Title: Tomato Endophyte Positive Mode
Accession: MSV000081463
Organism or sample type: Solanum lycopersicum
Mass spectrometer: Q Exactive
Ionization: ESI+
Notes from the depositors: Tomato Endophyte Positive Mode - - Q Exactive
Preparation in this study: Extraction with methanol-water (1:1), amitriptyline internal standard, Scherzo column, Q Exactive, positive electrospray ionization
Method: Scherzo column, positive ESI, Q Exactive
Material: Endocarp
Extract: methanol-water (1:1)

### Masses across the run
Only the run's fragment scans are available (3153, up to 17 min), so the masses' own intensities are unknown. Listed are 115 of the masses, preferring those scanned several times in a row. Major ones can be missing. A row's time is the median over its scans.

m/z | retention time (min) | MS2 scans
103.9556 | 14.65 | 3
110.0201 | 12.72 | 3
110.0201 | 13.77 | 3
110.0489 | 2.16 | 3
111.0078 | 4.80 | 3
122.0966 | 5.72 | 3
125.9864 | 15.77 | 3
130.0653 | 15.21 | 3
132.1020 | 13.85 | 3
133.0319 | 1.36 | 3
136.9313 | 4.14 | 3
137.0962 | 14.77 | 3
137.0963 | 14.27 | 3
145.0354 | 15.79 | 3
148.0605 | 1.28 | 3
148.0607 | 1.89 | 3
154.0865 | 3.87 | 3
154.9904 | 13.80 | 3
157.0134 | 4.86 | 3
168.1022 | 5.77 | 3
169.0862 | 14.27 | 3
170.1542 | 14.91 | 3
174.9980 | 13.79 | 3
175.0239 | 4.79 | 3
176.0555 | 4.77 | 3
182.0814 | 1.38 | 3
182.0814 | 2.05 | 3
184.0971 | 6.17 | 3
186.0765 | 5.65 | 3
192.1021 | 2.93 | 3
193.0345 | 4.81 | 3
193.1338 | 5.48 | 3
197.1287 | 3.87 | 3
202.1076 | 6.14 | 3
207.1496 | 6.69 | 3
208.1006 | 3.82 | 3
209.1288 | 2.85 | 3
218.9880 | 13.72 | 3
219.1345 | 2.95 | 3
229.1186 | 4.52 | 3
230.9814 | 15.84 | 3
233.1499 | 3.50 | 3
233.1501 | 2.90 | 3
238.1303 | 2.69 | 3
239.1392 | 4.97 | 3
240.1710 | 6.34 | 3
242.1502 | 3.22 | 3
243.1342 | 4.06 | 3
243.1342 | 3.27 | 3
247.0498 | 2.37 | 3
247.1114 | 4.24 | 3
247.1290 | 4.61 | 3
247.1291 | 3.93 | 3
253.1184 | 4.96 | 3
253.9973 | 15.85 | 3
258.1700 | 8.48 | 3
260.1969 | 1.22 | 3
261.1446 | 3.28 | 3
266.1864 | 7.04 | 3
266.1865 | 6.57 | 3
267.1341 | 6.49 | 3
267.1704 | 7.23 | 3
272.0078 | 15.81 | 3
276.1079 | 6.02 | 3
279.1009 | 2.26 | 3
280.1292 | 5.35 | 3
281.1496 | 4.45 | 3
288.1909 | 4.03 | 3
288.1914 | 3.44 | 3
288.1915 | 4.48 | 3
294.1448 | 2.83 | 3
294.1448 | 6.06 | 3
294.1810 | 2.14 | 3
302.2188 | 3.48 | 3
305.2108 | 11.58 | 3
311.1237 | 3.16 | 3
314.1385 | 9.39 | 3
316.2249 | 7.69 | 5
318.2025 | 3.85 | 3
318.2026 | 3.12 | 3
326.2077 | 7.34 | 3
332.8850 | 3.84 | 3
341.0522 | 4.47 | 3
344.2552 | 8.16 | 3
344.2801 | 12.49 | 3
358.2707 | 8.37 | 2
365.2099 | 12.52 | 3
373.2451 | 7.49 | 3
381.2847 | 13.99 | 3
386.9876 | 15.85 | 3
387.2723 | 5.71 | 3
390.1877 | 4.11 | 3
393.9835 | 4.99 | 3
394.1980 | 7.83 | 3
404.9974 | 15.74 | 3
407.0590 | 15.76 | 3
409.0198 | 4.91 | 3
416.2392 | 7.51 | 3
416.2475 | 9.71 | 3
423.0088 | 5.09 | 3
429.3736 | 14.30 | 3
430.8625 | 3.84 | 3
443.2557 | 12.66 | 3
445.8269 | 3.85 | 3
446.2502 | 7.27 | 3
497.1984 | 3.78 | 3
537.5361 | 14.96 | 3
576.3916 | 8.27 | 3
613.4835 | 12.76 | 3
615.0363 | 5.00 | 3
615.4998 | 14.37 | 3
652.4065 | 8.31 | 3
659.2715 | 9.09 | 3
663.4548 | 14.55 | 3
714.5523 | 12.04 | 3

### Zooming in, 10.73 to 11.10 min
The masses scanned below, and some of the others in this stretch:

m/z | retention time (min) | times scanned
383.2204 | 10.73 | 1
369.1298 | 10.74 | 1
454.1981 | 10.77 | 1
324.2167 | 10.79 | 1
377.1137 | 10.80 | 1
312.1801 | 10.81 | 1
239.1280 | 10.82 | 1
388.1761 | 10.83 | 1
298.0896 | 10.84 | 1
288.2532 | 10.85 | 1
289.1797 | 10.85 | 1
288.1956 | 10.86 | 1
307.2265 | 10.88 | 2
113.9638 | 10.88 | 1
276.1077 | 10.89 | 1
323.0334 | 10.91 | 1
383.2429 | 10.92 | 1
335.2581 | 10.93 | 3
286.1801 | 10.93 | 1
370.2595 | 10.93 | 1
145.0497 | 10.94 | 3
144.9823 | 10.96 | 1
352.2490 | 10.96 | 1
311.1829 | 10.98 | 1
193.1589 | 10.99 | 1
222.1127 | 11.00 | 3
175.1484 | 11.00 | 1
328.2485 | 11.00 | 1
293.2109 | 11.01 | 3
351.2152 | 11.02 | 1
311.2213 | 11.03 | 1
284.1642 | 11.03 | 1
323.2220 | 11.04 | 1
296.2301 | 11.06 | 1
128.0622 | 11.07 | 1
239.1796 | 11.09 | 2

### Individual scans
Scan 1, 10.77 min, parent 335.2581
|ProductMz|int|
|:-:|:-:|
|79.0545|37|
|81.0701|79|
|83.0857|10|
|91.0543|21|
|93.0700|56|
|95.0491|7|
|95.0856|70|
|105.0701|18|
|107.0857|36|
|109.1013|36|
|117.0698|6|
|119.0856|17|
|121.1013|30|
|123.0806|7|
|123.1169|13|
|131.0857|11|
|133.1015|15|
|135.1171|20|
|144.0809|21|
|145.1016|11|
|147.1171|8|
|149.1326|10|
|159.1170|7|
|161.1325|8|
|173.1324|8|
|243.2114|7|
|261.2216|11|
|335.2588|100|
Tentatively the lipid MG 18:3 (C21H36O4, [M+H-H2O]+).
Peak assignments: 335.2588: C21H35O3+ (precursor) | 261.2216: C18H29O+ (C3H6O2 lost) | 243.2114: C18H27+ (C3H8O3 lost) | 173.1324: C13H17+ | 161.1325: C12H17+ | 159.1170: C12H15+ | 149.1326: C11H17+ | 147.1171: C11H15+ | 145.1016: C11H13+ | 135.1171: C10H15+ | 133.1015: C10H13+ | 131.0857: C10H11+ | 123.1169: C9H15+ | 123.0806: C8H11O+ | 121.1013: C9H13+ | 119.0856: C9H11+ | 117.0698: C9H9+ | 109.1013: C8H13+ | 107.0857: C8H11+ | 105.0701: C8H9+ | 95.0856: C7H11+ | 95.0491: C6H7O+ | 93.0700: C7H9+ | 91.0543: C7H7+ | 83.0857: C6H11+ | 81.0701: C6H9+ | 79.0545: C6H7+

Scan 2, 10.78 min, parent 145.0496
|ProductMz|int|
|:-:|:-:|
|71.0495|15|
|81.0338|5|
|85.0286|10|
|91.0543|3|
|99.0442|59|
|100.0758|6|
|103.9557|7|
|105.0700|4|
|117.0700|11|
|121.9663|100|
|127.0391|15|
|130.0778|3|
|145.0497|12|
Composition C6H9O4+; not identified further.

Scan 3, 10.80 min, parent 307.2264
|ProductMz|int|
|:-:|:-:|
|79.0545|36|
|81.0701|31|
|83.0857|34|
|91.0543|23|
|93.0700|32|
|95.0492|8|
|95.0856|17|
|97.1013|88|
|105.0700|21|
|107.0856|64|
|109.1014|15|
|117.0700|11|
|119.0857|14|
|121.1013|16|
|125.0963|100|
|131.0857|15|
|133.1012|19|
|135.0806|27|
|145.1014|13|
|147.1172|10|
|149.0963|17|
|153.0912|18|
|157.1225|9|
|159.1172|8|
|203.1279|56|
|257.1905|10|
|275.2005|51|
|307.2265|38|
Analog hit: FA 18:2;O3 | [M+H-2H2O]+ | delta +14.0157 | +CH2. Ion formula C19H31O3+. Most simply one more CH2 (methylated form or homolog), position undetermined. The scaffold is a hypothesis.
Peak assignments: 307.2265: C19H31O3+ (precursor) | 275.2005: C18H27O2+ (CH4O lost) | 257.1905: C18H25O+ | 159.1172: C12H15+ | 149.0963: C10H13O+ | 147.1172: C11H15+ | 145.1014: C11H13+ | 135.0806: C9H11O+ | 133.1012: C10H13+ | 131.0857: C10H11+ | 125.0963: C8H13O+ | 121.1013: C9H13+ | 119.0857: C9H11+ | 117.0700: C9H9+ | 109.1014: C8H13+ | 107.0856: C8H11+ | 105.0700: C8H9+ | 97.1013: C7H13+ | 95.0856: C7H11+ | 95.0492: C6H7O+ | 93.0700: C7H9+ | 91.0543: C7H7+ | 83.0857: C6H11+ | 81.0701: C6H9+ | 79.0545: C6H7+

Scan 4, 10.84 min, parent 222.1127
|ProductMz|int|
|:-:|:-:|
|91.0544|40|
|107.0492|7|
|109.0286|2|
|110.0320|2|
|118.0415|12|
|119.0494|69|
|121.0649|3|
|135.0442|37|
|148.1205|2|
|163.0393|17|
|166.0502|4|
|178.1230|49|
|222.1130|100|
Composition C12H16NO3+; not identified further.
Peak assignments: 222.1130: C12H16NO3+ (precursor) | 178.1230: C11H16NO+ (CO2 lost) | 166.0502: C8H8NO3+ (C4H8 lost) | 163.0393: C9H7O3+ (C3H9N lost) | 135.0442: C8H7O2+ (C4H9NO lost) | 121.0649: C8H9O+ | 119.0494: C8H7O+ | 118.0415: C8H6O+• | 107.0492: C7H7O+ | 91.0544: C7H7+

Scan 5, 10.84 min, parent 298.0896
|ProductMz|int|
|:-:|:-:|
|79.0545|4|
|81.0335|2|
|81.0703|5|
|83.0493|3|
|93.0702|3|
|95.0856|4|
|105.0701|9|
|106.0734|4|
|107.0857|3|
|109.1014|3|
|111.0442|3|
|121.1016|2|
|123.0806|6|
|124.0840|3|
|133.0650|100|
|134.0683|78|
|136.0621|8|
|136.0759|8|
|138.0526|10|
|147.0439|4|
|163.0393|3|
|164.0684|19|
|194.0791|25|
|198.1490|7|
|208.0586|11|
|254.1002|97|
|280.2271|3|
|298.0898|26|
Ion formula probably C11H17NNaO7+. This ion alone may not settle the call.
Peak assignments: 298.0898: C11H17NNaO7+ (precursor) | 254.1002: C10H17NNaO5+ (CO2 lost) | 208.0586: C8H11NNaO4+ (C3H6O3 lost) | 194.0791: C8H13NNaO3+ | 164.0684: C7H11NNaO2+ | 147.0439: C9H7O2+ | 138.0526: C5H9NNaO2+ | 136.0759: C8H10NO+ | 133.0650: C9H9O+ | 123.0806: C8H11O+ | 105.0701: C8H9+ | 81.0703: C6H9+

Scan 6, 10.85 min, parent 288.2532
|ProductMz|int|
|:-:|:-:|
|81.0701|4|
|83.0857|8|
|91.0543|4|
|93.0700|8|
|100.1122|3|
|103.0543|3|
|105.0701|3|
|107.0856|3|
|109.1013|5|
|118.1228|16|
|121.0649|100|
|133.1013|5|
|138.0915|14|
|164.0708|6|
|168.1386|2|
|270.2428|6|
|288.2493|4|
Ion formula probably C16H34NO3+.
Peak assignments: 270.2428: C16H32NO2+ (H2O lost) | 138.0915: C8H12NO+ | 133.1013: C10H13+ | 121.0649: C8H9O+ | 118.1228: C6H16NO+ | 109.1013: C8H13+ | 93.0700: C7H9+ | 91.0543: C7H7+ | 83.0857: C6H11+

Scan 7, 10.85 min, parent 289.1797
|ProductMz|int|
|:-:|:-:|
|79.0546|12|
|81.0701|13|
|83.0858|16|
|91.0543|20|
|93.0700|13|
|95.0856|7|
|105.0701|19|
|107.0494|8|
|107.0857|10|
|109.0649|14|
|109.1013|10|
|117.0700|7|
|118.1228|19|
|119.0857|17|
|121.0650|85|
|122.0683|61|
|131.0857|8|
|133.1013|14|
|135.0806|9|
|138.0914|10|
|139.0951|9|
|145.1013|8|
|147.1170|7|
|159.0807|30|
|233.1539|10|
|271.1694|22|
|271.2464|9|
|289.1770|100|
Losses from the precursor: H2O to 271.1694. Small ions: 147.1170 C11H15+, 145.1013 C11H13+, 138.0914 C8H12NO+, 135.0806 C9H11O+, 133.1013 C10H13+, 131.0857 C10H11+, 121.0650 C8H9O+, 119.0857 C9H11+, 118.1228 C6H16NO+, 117.0700 C9H9+, 109.1013 C8H13+, 109.0649 C7H9O+, 107.0857 C8H11+, 107.0494 C7H7O+, 105.0701 C8H9+, 95.0856 C7H11+, 93.0700 C7H9+, 91.0543 C7H7+, 83.0858 C6H11+, 81.0701 C6H9+, 79.0546 C6H7+. Possible markers: 91.0543 (benzyl or tropylium).

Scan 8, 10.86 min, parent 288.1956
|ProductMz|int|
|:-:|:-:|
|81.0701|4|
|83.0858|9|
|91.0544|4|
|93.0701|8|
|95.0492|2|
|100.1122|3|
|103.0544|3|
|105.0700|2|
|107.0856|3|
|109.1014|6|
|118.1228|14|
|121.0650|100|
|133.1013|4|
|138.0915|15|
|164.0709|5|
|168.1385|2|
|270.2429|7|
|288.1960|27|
Level 3: related to FA 11:1 amide of tyramine, with -CH4 (-16.0313 Da). Likely C18H25NO2, observed as [M+H]+. The link is tentative.
Peak assignments: 288.1960: C18H26NO2+ (precursor) | 168.1385: C10H18NO+ | 164.0709: C9H10NO2+ | 138.0915: C8H12NO+ | 133.1013: C10H13+ | 121.0650: C8H9O+ | 107.0856: C8H11+ | 103.0544: C8H7+ | 95.0492: C6H7O+ | 93.0701: C7H9+ | 91.0544: C7H7+ | 83.0858: C6H11+ | 81.0701: C6H9+

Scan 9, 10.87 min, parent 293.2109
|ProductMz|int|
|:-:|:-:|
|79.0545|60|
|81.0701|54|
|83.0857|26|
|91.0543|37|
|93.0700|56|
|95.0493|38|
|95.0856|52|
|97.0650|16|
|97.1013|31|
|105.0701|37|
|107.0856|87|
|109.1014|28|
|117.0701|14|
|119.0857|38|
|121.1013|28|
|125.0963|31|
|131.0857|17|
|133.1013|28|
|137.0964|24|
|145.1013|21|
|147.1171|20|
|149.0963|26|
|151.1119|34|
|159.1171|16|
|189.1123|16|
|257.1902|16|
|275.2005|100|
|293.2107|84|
Composition C18H29O3+; not identified further.
Peak assignments: 293.2107: C18H29O3+ (precursor) | 275.2005: C18H27O2+ (H2O lost) | 257.1902: C18H25O+ (2 H2O lost) | 159.1171: C12H15+ | 151.1119: C10H15O+ | 149.0963: C10H13O+ | 147.1171: C11H15+ | 145.1013: C11H13+ | 137.0964: C9H13O+ | 133.1013: C10H13+ | 131.0857: C10H11+ | 125.0963: C8H13O+ | 121.1013: C9H13+ | 119.0857: C9H11+ | 117.0701: C9H9+ | 109.1014: C8H13+ | 107.0856: C8H11+ | 105.0701: C8H9+ | 97.1013: C7H13+ | 97.0650: C6H9O+ | 95.0856: C7H11+ | 95.0493: C6H7O+ | 93.0700: C7H9+ | 91.0543: C7H7+ | 83.0857: C6H11+ | 81.0701: C6H9+ | 79.0545: C6H7+

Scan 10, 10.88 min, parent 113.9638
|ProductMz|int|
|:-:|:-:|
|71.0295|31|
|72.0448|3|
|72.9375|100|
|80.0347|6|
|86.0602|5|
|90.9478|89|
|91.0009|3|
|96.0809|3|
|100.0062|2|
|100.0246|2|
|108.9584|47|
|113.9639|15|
Reads as iron adduct ion (FeC2H4NO+).

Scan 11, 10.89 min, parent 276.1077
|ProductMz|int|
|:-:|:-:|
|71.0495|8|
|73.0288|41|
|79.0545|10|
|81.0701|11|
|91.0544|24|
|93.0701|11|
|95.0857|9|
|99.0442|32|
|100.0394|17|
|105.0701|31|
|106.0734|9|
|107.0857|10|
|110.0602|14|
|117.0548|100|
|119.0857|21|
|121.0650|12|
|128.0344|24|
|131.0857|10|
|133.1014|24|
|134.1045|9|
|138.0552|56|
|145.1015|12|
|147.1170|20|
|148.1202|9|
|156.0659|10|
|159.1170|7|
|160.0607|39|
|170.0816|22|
Ion formula probably C11H18NO7+.
Peak assignments: 170.0816: C8H12NO3+ | 160.0607: C6H10NO4+ | 156.0659: C7H10NO3+ | 138.0552: C7H8NO2+ | 133.1014: C10H13+ | 131.0857: C10H11+ | 128.0344: C5H6NO3+ | 121.0650: C8H9O+ | 119.0857: C9H11+ | 117.0548: C5H9O3+ | 110.0602: C6H8NO+ | 107.0857: C8H11+ | 105.0701: C8H9+ | 100.0394: C4H6NO2+ | 99.0442: C5H7O2+ | 95.0857: C7H11+ | 93.0701: C7H9+ | 91.0544: C7H7+ | 81.0701: C6H9+ | 79.0545: C6H7+ | 73.0288: C3H5O2+ | 71.0495: C4H7O+

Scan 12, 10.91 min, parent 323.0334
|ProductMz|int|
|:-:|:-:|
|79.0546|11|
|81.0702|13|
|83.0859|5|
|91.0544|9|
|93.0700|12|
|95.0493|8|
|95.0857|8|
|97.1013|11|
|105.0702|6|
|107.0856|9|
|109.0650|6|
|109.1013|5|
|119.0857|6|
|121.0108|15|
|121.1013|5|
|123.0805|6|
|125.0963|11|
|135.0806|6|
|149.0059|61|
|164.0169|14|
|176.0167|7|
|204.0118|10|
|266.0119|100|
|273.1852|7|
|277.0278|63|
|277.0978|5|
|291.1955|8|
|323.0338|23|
Tentative formulas, best first: C13H11N2O6S+ 0.52; C14H12FN2O2S2+ 0.45. Top candidate: [M+H]+ of C13H10N2O6S. Under C13H11N2O6S+: assigned product ions: 277.0278 C12H9N2O4S+, 266.0119 C11H8NO5S+, 204.0118 C10H6NO2S+, 176.0167 C9H6NOS+, 164.0169 C8H6NOS+, 149.0059 C8H5OS+, 121.0108 C7H5S+, 95.0493 C6H7O+, 91.0544 C7H7+, 79.0546 C6H7+. Losses from the precursor: CH2O2 to 277.0278.

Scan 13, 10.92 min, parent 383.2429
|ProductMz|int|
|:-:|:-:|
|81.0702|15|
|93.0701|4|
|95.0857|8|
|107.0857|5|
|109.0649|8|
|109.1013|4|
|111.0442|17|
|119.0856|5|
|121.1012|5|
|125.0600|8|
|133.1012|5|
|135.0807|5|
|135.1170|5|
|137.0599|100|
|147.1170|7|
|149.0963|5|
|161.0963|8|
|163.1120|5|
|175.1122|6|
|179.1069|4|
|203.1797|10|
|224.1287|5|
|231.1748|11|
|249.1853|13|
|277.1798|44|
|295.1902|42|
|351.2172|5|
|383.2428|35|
C21H35O6+; most likely C21H34O6 as [M+H]+. No structure assigned.
Peak assignments: 383.2428: C21H35O6+ (precursor) | 351.2172: C20H31O5+ (CH4O lost) | 295.1902: C17H27O4+ (C4H8O2 lost) | 277.1798: C17H25O3+ | 249.1853: C16H25O2+ | 231.1748: C16H23O+ | 203.1797: C15H23+ | 175.1122: C12H15O+ | 163.1120: C11H15O+ | 161.0963: C11H13O+ | 149.0963: C10H13O+ | 147.1170: C11H15+ | 137.0599: C8H9O2+ | 135.1170: C10H15+ | 135.0807: C9H11O+ | 133.1012: C10H13+ | 125.0600: C7H9O2+ | 121.1012: C9H13+ | 119.0856: C9H11+ | 111.0442: C6H7O2+ | 109.0649: C7H9O+ | 107.0857: C8H11+ | 95.0857: C7H11+ | 93.0701: C7H9+ | 81.0702: C6H9+

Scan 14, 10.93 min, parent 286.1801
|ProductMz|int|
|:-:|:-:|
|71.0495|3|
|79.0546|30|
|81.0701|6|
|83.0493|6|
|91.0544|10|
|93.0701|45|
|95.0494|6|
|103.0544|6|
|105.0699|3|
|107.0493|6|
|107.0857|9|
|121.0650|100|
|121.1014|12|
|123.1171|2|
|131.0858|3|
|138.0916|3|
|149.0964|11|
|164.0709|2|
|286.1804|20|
Composition C18H24NO2+; not identified further.
Peak assignments: 286.1804: C18H24NO2+ (precursor) | 149.0964: C10H13O+ | 121.1014: C9H13+ | 121.0650: C8H9O+ | 107.0857: C8H11+ | 107.0493: C7H7O+ | 103.0544: C8H7+ | 95.0494: C6H7O+ | 93.0701: C7H9+ | 91.0544: C7H7+ | 83.0493: C5H7O+ | 81.0701: C6H9+ | 79.0546: C6H7+

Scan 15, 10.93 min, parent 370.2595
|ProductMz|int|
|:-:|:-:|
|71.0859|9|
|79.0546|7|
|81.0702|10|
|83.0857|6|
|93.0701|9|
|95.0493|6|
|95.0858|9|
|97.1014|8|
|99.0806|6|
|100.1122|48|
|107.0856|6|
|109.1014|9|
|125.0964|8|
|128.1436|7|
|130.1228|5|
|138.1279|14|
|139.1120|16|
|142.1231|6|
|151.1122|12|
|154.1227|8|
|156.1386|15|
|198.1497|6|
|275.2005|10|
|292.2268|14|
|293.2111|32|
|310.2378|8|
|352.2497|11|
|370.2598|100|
Composition C20H36NO5+; not identified further.
Peak assignments: 370.2598: C20H36NO5+ (precursor) | 352.2497: C20H34NO4+ (H2O lost) | 310.2378: C18H32NO3+ (C2H4O2 lost) | 293.2111: C18H29O3+ (C2H7NO2 lost) | 292.2268: C18H30NO2+ (C2H6O3 lost) | 275.2005: C18H27O2+ | 198.1497: C11H20NO2+ | 156.1386: C9H18NO+ | 154.1227: C9H16NO+ | 151.1122: C10H15O+ | 142.1231: C8H16NO+ | 139.1120: C9H15O+ | 138.1279: C9H16N+ | 130.1228: C7H16NO+ | 128.1436: C8H18N+ | 125.0964: C8H13O+ | 109.1014: C8H13+ | 107.0856: C8H11+ | 100.1122: C6H14N+ | 99.0806: C6H11O+ | 97.1014: C7H13+ | 95.0858: C7H11+ | 95.0493: C6H7O+ | 93.0701: C7H9+ | 83.0857: C6H11+ | 81.0702: C6H9+ | 79.0546: C6H7+ | 71.0859: C5H11+

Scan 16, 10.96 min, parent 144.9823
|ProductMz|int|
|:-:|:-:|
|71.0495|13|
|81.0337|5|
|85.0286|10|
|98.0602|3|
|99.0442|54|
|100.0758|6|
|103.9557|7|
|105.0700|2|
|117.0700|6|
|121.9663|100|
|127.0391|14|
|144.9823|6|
Reads as inorganic or metal-containing ion. A better scan would help confirm this.

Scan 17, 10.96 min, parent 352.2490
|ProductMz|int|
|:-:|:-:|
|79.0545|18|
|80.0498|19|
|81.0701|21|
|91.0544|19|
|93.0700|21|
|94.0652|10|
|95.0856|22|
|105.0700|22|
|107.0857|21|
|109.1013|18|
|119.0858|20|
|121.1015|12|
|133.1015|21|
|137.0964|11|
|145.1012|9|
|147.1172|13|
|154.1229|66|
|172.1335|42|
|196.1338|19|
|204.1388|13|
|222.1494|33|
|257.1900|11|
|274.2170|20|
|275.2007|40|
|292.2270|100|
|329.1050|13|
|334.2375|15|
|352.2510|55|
Composition C20H34NO4+; not identified further.
Peak assignments: 352.2510: C20H34NO4+ (precursor) | 334.2375: C20H32NO3+ (H2O lost) | 292.2270: C18H30NO2+ (C2H4O2 lost) | 275.2007: C18H27O2+ (C2H7NO2 lost) | 274.2170: C18H28NO+ (C2H6O3 lost) | 257.1900: C18H25O+ | 222.1494: C13H20NO2+ | 204.1388: C13H18NO+ | 196.1338: C11H18NO2+ | 172.1335: C9H18NO2+ | 154.1229: C9H16NO+ | 147.1172: C11H15+ | 145.1012: C11H13+ | 137.0964: C9H13O+ | 133.1015: C10H13+ | 121.1015: C9H13+ | 119.0858: C9H11+ | 109.1013: C8H13+ | 107.0857: C8H11+ | 105.0700: C8H9+ | 95.0856: C7H11+ | 94.0652: C6H8N+ | 93.0700: C7H9+ | 91.0544: C7H7+ | 81.0701: C6H9+ | 80.0498: C5H6N+ | 79.0545: C6H7+

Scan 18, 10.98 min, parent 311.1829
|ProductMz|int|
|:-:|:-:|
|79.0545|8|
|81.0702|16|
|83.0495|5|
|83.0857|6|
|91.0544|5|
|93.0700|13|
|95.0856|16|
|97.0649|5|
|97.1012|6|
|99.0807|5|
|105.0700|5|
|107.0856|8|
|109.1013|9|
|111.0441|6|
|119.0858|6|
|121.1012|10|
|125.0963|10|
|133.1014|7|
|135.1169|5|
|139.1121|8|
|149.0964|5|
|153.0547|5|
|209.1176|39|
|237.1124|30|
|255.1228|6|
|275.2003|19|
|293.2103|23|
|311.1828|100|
Small ions: 139.1121 C9H15O+, 135.1169 C10H15+, 133.1014 C10H13+, 125.0963 C8H13O+, 121.1012 C9H13+, 119.0858 C9H11+, 111.0441 C6H7O2+, 109.1013 C8H13+, 107.0856 C8H11+, 105.0700 C8H9+, 99.0807 C6H11O+, 97.1012 C7H13+, 97.0649 C6H9O+, 95.0856 C7H11+, 93.0700 C7H9+, 91.0544 C7H7+, 83.0857 C6H11+, 83.0495 C5H7O+, 81.0702 C6H9+, 79.0545 C6H7+.

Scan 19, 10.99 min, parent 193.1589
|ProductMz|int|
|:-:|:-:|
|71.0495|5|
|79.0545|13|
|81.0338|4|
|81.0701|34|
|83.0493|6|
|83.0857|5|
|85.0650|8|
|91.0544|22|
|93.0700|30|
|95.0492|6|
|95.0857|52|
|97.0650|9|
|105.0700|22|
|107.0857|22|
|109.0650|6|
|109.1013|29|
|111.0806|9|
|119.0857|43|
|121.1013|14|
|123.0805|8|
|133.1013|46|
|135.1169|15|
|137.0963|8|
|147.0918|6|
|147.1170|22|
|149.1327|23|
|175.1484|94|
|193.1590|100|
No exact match. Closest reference: b-Caryophyllene oxide, C=C1CCC2OC2(C)CCC2C1CC2(C)C ([M+H]+ 221.1900), shifted by -28.0313 (-C2H4). That gives C13H20O ([M+H]+). The link is tentative.
Peak assignments: 193.1590: C13H21O+ (precursor) | 175.1484: C13H19+ (H2O lost) | 149.1327: C11H17+ (C2H4O lost) | 147.1170: C11H15+ (C2H6O lost) | 137.0963: C9H13O+ (C4H8 lost) | 135.1169: C10H15+ (C3H6O lost) | 133.1013: C10H13+ (C3H8O lost) | 123.0805: C8H11O+ (C5H10 lost) | 121.1013: C9H13+ (C4H8O lost) | 119.0857: C9H11+ (C4H10O lost) | 111.0806: C7H11O+ (C6H10 lost) | 109.1013: C8H13+ (C5H8O lost) | 109.0650: C7H9O+ (C6H12 lost) | 107.0857: C8H11+ (C5H10O lost) | 105.0700: C8H9+ (C5H12O lost) | 97.0650: C6H9O+ (C7H12 lost) | 95.0857: C7H11+ (C6H10O lost) | 95.0492: C6H7O+ (C7H14 lost) | 93.0700: C7H9+ | 91.0544: C7H7+ | 85.0650: C5H9O+ | 83.0857: C6H11+ | 83.0493: C5H7O+ | 81.0701: C6H9+ | 81.0338: C5H5O+ | 79.0545: C6H7+

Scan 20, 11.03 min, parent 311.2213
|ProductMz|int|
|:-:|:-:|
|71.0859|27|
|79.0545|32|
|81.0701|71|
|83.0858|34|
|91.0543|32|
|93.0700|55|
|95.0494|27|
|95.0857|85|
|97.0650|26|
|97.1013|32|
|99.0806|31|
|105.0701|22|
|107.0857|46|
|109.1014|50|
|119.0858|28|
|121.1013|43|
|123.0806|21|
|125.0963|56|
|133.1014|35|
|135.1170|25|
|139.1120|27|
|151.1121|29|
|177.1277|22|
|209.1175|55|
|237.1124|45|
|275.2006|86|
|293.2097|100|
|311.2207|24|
Composition C18H31O4+; not identified further.
Peak assignments: 311.2207: C18H31O4+ (precursor) | 275.2006: C18H27O2+ (2 H2O lost) | 209.1175: C12H17O3+ | 177.1277: C12H17O+ | 151.1121: C10H15O+ | 139.1120: C9H15O+ | 135.1170: C10H15+ | 133.1014: C10H13+ | 125.0963: C8H13O+ | 123.0806: C8H11O+ | 121.1013: C9H13+ | 119.0858: C9H11+ | 109.1014: C8H13+ | 107.0857: C8H11+ | 105.0701: C8H9+ | 99.0806: C6H11O+ | 97.1013: C7H13+ | 97.0650: C6H9O+ | 95.0857: C7H11+ | 95.0494: C6H7O+ | 93.0700: C7H9+ | 91.0543: C7H7+ | 83.0858: C6H11+ | 81.0701: C6H9+ | 79.0545: C6H7+ | 71.0859: C5H11+

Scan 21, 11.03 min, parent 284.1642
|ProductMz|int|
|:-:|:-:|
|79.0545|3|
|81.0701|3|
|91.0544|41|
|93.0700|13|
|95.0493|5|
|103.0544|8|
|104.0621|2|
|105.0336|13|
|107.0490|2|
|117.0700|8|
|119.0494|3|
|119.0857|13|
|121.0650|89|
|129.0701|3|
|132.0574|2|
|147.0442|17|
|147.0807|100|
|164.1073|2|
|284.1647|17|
Composition C18H22NO2+; not identified further.
Peak assignments: 284.1647: C18H22NO2+ (precursor) | 147.0807: C10H11O+ | 147.0442: C9H7O2+ | 121.0650: C8H9O+ | 119.0857: C9H11+ | 117.0700: C9H9+ | 105.0336: C7H5O+ | 103.0544: C8H7+ | 95.0493: C6H7O+ | 93.0700: C7H9+ | 91.0544: C7H7+

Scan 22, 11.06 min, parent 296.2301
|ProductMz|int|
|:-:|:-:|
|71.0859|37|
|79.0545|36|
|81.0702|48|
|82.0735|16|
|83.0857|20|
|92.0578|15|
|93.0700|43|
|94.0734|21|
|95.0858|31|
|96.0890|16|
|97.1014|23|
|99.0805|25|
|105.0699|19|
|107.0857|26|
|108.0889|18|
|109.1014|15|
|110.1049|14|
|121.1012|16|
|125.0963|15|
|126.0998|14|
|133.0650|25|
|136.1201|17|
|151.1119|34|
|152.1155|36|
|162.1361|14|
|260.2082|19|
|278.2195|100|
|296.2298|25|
Composition C18H31O3+; not identified further. Likely class: Fatty Acyls. What was isolated is the M+1 isotope of that ion.

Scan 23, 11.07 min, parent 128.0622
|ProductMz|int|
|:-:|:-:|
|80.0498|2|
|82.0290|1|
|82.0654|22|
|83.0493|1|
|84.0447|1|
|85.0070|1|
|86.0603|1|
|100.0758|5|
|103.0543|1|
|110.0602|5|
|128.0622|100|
No annotation.

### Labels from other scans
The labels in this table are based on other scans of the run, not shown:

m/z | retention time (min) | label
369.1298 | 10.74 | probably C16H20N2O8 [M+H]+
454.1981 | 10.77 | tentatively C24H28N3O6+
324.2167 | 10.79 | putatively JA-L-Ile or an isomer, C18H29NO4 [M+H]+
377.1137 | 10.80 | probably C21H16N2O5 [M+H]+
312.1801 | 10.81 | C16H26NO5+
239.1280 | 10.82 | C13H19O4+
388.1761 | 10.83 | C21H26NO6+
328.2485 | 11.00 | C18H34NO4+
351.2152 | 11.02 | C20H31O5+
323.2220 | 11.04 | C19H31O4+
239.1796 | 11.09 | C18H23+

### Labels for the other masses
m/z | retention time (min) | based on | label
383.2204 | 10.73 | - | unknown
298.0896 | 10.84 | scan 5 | tentatively C11H17NNaO7+
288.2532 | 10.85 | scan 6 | tentatively C16H34NO3+
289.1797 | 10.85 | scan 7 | unknown
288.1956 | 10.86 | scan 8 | probably C18H25NO2 [M+H]+
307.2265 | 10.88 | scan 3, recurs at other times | C19H31O3+ (perhaps background, or a peak's tail)
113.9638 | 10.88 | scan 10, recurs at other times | probably an iron adduct ion (perhaps background, or a peak's tail)
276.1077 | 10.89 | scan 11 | tentatively C11H18NO7+
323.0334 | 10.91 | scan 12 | unknown
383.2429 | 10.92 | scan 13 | probably C21H34O6 [M+H]+
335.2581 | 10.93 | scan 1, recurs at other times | tentatively MG 18:3, C21H36O4 [M+H-H2O]+ (perhaps background, or a peak's tail)
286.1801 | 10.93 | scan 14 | C18H24NO2+
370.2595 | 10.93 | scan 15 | C20H36NO5+
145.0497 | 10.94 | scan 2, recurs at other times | probably C6H9O4+ (perhaps background, or a peak's tail)
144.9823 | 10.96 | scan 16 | probably an inorganic or metal-containing ion
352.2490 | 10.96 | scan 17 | C20H34NO4+
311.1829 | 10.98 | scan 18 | unknown
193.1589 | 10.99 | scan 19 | probably C13H20O [M+H]+
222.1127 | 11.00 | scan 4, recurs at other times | C12H16NO3+ (perhaps background, or a peak's tail)
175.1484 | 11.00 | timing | probably [M+H-H2O]+ of the molecule that gives 193.1589 (C13H20O)
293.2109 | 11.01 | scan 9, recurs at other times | C18H29O3+ (perhaps background, or a peak's tail)
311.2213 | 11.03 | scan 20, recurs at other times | C18H31O4+ (perhaps background, or a peak's tail)
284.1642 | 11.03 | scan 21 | C18H22NO2+
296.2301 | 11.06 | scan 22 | perhaps an isotope peak of C18H31O3+
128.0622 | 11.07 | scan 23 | unknown

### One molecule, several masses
- At 10.99 min, 2 masses probably come from one molecule, C13H20O: 193.1589 [M+H]+ and 175.1484 [M+H-H2O]+.